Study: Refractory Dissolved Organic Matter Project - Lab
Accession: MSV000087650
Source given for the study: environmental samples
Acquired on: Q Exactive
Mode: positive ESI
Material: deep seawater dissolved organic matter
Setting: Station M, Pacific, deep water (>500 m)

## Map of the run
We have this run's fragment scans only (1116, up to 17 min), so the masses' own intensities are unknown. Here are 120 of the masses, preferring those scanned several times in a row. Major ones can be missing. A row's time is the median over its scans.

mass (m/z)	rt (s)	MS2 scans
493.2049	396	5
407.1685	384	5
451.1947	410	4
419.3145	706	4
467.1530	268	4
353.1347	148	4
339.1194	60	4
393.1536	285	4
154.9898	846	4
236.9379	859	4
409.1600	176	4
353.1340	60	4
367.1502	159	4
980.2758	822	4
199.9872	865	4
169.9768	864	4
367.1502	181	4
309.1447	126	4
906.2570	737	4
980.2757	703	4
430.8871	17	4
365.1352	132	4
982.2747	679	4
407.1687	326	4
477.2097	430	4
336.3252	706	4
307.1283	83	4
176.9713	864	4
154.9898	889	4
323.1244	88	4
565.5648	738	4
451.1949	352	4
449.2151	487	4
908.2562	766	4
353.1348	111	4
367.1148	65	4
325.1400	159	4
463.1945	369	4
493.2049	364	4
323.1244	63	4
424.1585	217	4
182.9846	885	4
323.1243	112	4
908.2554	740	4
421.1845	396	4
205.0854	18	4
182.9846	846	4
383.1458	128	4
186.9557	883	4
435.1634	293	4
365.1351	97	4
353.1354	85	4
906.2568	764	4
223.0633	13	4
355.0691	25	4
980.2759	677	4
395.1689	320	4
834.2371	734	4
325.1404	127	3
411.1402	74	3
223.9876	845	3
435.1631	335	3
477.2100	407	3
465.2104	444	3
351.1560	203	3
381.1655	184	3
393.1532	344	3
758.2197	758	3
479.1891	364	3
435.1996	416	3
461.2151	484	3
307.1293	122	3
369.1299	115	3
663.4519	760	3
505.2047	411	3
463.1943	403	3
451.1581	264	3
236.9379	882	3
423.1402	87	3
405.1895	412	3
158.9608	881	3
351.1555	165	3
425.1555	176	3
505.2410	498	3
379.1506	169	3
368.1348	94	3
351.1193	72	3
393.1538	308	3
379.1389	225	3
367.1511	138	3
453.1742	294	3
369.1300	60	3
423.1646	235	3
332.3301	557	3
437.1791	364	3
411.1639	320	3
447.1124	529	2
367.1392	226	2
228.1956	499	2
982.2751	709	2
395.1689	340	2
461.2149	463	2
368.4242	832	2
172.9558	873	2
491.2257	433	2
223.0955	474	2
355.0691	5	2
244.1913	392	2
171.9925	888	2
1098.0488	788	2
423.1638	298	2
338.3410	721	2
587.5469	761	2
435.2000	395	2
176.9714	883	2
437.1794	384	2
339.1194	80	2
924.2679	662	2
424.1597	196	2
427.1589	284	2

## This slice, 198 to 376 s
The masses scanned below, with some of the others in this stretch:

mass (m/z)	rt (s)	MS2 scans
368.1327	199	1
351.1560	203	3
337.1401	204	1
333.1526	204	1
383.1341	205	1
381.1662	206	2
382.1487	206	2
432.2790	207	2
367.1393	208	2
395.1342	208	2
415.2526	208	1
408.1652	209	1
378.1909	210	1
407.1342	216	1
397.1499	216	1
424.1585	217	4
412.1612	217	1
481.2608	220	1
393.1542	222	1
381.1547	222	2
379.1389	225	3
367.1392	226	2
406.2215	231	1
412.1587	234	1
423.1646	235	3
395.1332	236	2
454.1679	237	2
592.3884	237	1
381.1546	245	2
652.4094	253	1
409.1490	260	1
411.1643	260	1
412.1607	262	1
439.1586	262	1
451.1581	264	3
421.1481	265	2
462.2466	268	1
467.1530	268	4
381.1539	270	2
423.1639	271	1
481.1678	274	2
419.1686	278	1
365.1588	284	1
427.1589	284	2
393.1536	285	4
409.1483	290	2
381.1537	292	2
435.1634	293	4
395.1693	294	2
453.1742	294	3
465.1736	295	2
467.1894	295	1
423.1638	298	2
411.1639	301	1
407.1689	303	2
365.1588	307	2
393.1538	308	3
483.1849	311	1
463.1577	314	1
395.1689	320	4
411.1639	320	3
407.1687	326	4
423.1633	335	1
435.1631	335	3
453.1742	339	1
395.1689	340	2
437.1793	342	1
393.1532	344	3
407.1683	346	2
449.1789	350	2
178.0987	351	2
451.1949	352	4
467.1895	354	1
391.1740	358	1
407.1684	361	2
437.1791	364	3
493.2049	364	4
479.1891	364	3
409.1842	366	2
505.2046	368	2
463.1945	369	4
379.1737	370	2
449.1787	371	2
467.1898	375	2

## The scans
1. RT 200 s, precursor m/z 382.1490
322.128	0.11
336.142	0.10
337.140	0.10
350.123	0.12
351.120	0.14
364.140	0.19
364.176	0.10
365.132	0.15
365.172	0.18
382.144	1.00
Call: Likely metal adduct ion. A better scan would help confirm this. Confidence 0.70.

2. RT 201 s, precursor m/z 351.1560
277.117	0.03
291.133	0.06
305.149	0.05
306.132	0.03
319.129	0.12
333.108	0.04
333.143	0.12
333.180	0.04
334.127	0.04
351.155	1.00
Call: Likely metal adduct ion. Confidence 0.54.

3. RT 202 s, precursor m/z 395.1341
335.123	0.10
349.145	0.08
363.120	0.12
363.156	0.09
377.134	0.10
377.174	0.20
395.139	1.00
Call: Tentative composition C19H23O9+. A better scan would help confirm this.

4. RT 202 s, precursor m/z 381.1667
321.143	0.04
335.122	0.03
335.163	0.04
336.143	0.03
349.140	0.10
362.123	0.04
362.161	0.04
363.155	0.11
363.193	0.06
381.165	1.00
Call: Precursor loses H2O to 363.155, CH4O to 349.140, CH3NO to 336.143.

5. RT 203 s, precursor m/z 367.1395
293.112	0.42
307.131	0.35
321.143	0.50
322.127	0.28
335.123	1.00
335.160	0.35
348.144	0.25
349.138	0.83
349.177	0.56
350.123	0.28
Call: Likely metal adduct ion. Confidence 0.51.

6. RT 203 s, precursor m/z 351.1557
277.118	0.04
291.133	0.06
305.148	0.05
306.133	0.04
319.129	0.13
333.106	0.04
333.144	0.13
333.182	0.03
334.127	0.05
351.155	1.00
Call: Likely metal adduct ion. Confidence 0.54.

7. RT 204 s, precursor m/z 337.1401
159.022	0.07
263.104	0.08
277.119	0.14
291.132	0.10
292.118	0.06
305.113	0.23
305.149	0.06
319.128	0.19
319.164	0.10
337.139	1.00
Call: Tentative composition C16H21N2O6+.

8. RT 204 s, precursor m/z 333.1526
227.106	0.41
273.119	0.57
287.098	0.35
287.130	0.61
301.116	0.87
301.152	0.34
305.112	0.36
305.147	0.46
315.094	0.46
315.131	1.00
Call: Reads as calcium adduct ion (CaC13H29N2O3S+). Confidence 0.63.

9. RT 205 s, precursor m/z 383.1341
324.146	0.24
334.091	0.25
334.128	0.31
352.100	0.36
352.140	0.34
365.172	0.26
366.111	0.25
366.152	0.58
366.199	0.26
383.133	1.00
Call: Likely metal adduct ion. Confidence 0.54.

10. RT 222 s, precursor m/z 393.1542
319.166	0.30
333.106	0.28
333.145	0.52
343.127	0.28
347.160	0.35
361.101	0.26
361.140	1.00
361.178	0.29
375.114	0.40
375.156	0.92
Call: Tentative composition C20H25O8+. A better scan would help confirm this.

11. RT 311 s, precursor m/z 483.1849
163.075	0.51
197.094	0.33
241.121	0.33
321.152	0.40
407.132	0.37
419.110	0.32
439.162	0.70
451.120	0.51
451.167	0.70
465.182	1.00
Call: Tentative composition C23H31O11+. Another ion of the same compound would help confirm this.

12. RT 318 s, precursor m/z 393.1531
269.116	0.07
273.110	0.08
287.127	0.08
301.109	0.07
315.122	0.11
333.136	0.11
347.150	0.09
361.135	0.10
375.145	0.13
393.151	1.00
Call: Tentative composition C20H25O8+. Confidence 0.58.
Fragment ions: 393.151 precursor; 315.122 C18H19O5+ (loss of C2H6O3); 287.127 C17H19O4+; 273.110 C16H17O4+; 269.116 C17H17O3+

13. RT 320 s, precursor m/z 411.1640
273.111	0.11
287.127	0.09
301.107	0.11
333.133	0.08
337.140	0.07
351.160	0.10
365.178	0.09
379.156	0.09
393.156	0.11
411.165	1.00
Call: Tentative composition C20H27O9+. Confidence 0.83.
Chance of each structure for C20H26O9 [M+H]+: 7-O-Methylaloesinol, COc1cc(C)c2c(=O)cc(CC(C)O)oc2c1C1OC(CO)C(O)C(O)C1O: 0.32; COC12CCC(C)(C=C3OC(=O)C(COC(C)=O)=C3C(OC(C)=O)CC1(C)O)O2: 0.04; COC12CCC(C)(C=C3OC(=O)C(COC(C)=O)=C3C(O)CC1(C)OC(C)=O)O2: 0.03; none of these: 0.61
Fragment ions: 411.165 precursor; 333.133 C18H21O6+ (loss of C2H6O3); 301.107 C17H17O5+; 287.127 C17H19O4+; 273.111 C16H17O4+

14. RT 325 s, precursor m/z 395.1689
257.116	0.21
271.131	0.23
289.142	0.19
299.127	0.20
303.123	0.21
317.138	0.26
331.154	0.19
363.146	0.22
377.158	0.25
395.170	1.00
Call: C20H27O8+; most likely C20H26O8 as [M+H]+. No structure assigned. Confidence 0.97.
Fragment ions: 395.170 precursor; 377.158 C20H25O7+ (loss of H2O); 299.127 C18H19O4+; 289.142 C17H21O4+; 271.131 C17H19O3+; 257.116 C16H17O3+

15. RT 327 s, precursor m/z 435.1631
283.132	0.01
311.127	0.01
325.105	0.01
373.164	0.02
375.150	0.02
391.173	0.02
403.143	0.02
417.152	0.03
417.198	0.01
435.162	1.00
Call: Tentative composition C22H27O9+. A better scan would help confirm this. Confidence 0.80.
Fragment ions: 435.162 precursor; 417.152 C22H25O8+ (loss of H2O); 391.173 C21H27O7+ (loss of CO2); 373.164 C21H25O6+ (loss of CH2O3); 325.105 C19H17O5+; 311.127 C19H19O4+; 283.132 C18H19O3+

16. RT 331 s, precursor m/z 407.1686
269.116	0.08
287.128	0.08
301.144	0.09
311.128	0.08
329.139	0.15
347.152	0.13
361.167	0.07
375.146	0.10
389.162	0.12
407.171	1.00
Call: Unassigned.

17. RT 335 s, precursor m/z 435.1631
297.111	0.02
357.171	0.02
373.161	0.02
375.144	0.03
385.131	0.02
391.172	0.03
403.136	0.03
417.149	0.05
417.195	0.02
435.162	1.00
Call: Composition C22H27O9+; not identified further. A better scan would help confirm this.

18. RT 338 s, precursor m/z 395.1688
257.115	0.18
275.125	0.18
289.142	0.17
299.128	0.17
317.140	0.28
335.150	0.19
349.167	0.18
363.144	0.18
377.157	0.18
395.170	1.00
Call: Composition C20H27O8+; not identified further. A better scan would help confirm this.

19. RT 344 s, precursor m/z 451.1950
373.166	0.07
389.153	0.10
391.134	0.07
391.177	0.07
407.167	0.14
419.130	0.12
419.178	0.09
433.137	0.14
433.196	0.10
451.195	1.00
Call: Tentative composition C23H31O9+. A better scan would help confirm this.

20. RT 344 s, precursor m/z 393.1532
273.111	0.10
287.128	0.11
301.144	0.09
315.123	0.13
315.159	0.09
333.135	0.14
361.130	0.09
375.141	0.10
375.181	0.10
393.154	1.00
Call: Composition C20H25O8+; not identified further. A better scan would help confirm this.

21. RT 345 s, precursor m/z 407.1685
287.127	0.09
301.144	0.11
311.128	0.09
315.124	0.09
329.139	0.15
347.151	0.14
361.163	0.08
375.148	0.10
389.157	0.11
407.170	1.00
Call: C21H27O8+; most likely C21H26O8 as [M+H]+. No structure assigned.

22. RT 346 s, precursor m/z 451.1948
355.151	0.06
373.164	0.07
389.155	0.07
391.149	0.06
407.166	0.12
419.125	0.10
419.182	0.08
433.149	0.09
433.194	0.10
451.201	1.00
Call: Tentative composition C23H31O9+. A better scan would help confirm this.

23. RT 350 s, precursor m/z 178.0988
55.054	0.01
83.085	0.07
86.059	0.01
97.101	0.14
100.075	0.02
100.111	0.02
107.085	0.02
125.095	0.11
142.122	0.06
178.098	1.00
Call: [M+H]+ of C8H16ClNO; best candidate, uncertain: 8-chlorooctanamide, NC(=O)CCCCCCCCl. Confidence 0.64. Likely class: Fatty Acyls.
Chance of each structure for C8H16ClNO [M+H]+: 8-chlorooctanamide, NC(=O)CCCCCCCCl: 0.64; none of these: 0.36
Fragment ions: 178.098 precursor; 142.122 C8H16NO+ (loss of HCl); 100.111 C6H14N+ (loss of C2H3ClO); 100.075 C5H10NO+ (loss of C3H7Cl); 97.101 C7H13+ (loss of CH4ClNO); 86.059 C4H8NO+ (loss of C4H9Cl); 83.085 C6H11+ (loss of C2H6ClNO); 55.054 C4H7+

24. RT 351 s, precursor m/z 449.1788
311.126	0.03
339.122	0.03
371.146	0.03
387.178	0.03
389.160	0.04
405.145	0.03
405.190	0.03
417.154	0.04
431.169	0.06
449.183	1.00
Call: Candidate ion formulas, none certain: C20H31N2NaO6P+ 0.18.

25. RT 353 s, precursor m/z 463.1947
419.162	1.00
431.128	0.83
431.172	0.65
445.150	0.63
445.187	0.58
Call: Composition C24H31O9+; not identified further. A better scan would help confirm this.

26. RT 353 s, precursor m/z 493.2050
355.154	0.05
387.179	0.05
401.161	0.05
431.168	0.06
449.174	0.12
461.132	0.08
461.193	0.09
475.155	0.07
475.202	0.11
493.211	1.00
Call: Tentative composition C25H33O10+. A better scan would help confirm this.

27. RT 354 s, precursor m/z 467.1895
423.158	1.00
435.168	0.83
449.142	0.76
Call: Tentative composition C23H31O10+. Another ion of the same compound would help confirm this.

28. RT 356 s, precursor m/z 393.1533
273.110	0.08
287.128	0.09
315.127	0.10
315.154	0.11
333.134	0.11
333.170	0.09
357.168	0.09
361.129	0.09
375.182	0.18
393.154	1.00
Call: Tentative composition C20H25O8+. A better scan would help confirm this.

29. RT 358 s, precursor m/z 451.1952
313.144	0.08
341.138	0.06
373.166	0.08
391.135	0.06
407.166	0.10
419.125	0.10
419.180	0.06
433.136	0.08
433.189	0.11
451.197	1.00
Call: Tentative composition C23H31O9+.

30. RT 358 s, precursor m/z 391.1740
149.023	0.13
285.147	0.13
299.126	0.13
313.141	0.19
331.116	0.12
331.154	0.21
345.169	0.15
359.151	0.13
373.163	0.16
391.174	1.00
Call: Composition C21H27O7+; not identified further. Confidence 0.95.
Fragment ions: 391.174 precursor; 373.163 C21H25O6+ (loss of H2O); 345.169 C20H25O5+ (loss of CH2O2); 331.154 C19H23O5+ (loss of C2H4O2); 331.116 C18H19O6+ (loss of C3H8O); 313.141 C19H21O4+ (loss of C2H6O3); 299.126 C18H19O4+ (loss of C3H8O3); 285.147 C18H21O3+; 149.023 C8H5O3+

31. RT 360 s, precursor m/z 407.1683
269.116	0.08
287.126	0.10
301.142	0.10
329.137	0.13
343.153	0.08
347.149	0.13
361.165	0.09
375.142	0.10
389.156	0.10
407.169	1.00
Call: C21H27O8+; most likely C21H26O8 as [M+H]+. No structure assigned. Confidence 0.86.
Fragment ions: 407.169 precursor; 389.156 C21H25O7+ (loss of H2O); 375.142 C20H23O7+ (loss of CH4O); 343.153 C20H23O5+ (loss of CH2O2 + H2O); 329.137 C19H21O5+ (loss of C2H6O3); 301.142 C18H21O4+; 287.126 C17H19O4+; 269.116 C17H17O3+

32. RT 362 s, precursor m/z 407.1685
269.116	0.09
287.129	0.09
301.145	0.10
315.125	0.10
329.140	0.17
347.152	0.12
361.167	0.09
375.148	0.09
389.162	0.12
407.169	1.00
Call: Composition C21H27O8+; not identified further. A better scan would help confirm this.

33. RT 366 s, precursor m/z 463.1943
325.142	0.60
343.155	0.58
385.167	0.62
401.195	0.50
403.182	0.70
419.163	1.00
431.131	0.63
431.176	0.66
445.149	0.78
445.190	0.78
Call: Tentative composition C24H31O9+. A better scan would help confirm this.

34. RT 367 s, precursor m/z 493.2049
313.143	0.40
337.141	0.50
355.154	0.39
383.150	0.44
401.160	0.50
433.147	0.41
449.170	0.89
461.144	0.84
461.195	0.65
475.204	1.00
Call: Tentative composition C25H33O10+. A better scan would help confirm this.

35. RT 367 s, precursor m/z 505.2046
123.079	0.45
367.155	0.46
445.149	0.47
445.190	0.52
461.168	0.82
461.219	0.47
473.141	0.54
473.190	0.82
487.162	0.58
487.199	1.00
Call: Tentative composition C26H33O10+. A better scan would help confirm this.

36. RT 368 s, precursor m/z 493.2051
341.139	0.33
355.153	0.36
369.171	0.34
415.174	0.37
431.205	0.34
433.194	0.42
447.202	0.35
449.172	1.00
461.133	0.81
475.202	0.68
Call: Tentative composition C25H33O10+. A better scan would help confirm this.

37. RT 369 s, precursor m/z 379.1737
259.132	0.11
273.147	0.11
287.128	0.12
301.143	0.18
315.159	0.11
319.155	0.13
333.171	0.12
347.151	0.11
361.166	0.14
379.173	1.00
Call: Composition C20H27O7+; not identified further. A better scan would help confirm this.

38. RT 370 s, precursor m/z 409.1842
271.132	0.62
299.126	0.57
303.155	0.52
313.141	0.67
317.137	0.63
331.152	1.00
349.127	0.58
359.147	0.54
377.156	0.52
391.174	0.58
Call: C21H29O8+; most likely C21H28O8 as [M+H]+. No structure assigned. Confidence 0.93.
Fragment ions: 391.174 C21H27O7+ (loss of H2O); 377.156 C20H25O7+ (loss of CH4O); 359.147 C20H23O6+; 349.127 C18H21O7+ (loss of C3H8O); 331.152 C19H23O5+ (loss of C2H6O3); 317.137 C18H21O5+ (loss of C3H8O3); 313.141 C19H21O4+; 299.126 C18H19O4+; 271.132 C17H19O3+

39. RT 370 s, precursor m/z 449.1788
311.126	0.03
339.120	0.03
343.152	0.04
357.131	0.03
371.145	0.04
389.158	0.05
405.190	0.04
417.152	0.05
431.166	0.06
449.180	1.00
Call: Composition C23H29O9+; not identified further. A better scan would help confirm this. Confidence 0.95.
Fragment ions: 449.180 precursor; 417.152 C22H25O8+ (loss of CH4O); 405.190 C22H29O7+ (loss of CO2); 389.158 C21H25O7+ (loss of C2H4O2); 357.131 C20H21O6+ (loss of C3H8O3); 343.152 C20H23O5+; 339.120 C20H19O5+; 311.126 C19H19O4+

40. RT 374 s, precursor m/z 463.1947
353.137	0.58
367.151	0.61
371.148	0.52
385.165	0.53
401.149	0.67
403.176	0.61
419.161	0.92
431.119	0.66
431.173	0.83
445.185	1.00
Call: C24H31O9+; most likely C24H30O9 as [M+H]+. No structure assigned. Confidence 0.81.
Chance of each structure for C24H30O9 [M+H]+: COC(=O)C1CC(OC(C)=O)C(=O)C2C1(C)CCC1C(=O)OC(C(O)c3ccco3)CC12C: 0.41; COC(=O)C1CC(OC(C)=O)C(=O)C2C1(C)CCC1C(=O)OC(c3ccoc3CO)CC12C: 0.14; none of these: 0.45
Fragment ions: 445.185 C24H29O8+ (loss of H2O); 371.148 C21H23O6+ (loss of C3H8O3); 367.151 C22H23O5+; 353.137 C21H21O5+

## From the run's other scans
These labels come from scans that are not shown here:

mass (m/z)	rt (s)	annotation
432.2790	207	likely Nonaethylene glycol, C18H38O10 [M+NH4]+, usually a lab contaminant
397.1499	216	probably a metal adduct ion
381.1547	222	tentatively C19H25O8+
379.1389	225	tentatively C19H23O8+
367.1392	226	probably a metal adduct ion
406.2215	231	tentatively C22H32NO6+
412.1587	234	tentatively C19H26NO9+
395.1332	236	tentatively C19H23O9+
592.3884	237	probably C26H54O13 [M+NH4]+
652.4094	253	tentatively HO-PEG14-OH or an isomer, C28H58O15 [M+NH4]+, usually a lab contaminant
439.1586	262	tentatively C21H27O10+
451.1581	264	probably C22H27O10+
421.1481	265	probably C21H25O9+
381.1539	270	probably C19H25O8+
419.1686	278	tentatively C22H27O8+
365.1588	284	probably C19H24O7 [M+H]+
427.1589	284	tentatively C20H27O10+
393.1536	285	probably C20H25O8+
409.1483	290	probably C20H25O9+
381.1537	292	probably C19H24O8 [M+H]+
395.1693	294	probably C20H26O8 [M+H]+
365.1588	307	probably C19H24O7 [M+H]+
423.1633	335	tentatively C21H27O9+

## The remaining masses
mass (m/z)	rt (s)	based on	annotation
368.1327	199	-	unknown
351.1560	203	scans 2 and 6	probably a metal adduct ion
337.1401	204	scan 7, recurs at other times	tentatively C16H21N2O6+ (perhaps background, or a peak's tail)
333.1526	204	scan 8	probably a calcium adduct ion
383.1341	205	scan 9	probably a metal adduct ion
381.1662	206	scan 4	unknown
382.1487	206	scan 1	probably a metal adduct ion
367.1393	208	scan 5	probably a metal adduct ion
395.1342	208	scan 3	tentatively C19H23O9+
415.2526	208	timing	probably [M+H]+ of the molecule that gives 432.2790 (likely Nonaethylene glycol), usually a lab contaminant
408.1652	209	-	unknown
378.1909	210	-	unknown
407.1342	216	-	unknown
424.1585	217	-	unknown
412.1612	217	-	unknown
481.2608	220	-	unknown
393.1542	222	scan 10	tentatively C20H25O8+
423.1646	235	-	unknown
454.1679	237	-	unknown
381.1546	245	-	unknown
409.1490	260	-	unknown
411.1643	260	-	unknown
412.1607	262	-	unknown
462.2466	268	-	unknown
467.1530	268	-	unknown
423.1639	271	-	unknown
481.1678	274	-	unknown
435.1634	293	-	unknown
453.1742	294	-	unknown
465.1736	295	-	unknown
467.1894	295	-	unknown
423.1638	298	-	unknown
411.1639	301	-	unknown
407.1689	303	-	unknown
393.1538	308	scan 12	tentatively C20H25O8+
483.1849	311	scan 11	tentatively C23H31O11+
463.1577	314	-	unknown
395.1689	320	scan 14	probably C20H26O8 [M+H]+
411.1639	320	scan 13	tentatively C20H27O9+
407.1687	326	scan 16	unknown
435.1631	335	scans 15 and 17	tentatively C22H27O9+
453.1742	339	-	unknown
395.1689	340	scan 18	probably C20H27O8+
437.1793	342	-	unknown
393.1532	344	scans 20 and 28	probably C20H25O8+
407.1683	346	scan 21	probably C21H26O8 [M+H]+
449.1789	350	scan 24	unknown
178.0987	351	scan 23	tentatively 8-chlorooctanamide, C8H16ClNO [M+H]+
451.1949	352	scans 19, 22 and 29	tentatively C23H31O9+
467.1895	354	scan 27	tentatively C23H31O10+
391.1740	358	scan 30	C21H27O7+
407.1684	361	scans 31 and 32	probably C21H26O8 [M+H]+
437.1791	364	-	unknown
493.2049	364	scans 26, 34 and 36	tentatively C25H33O10+
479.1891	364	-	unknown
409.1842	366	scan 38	probably C21H28O8 [M+H]+
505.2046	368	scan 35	tentatively C26H33O10+
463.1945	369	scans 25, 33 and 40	probably C24H30O9 [M+H]+
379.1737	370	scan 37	probably C20H27O7+
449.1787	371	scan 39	probably C23H29O9+
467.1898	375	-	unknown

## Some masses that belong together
- At 207 s, 2 masses probably come from one molecule, likely Nonaethylene glycol (C18H38O10), usually a lab contaminant: 432.2790 [M+NH4]+ and 415.2526 [M+H]+.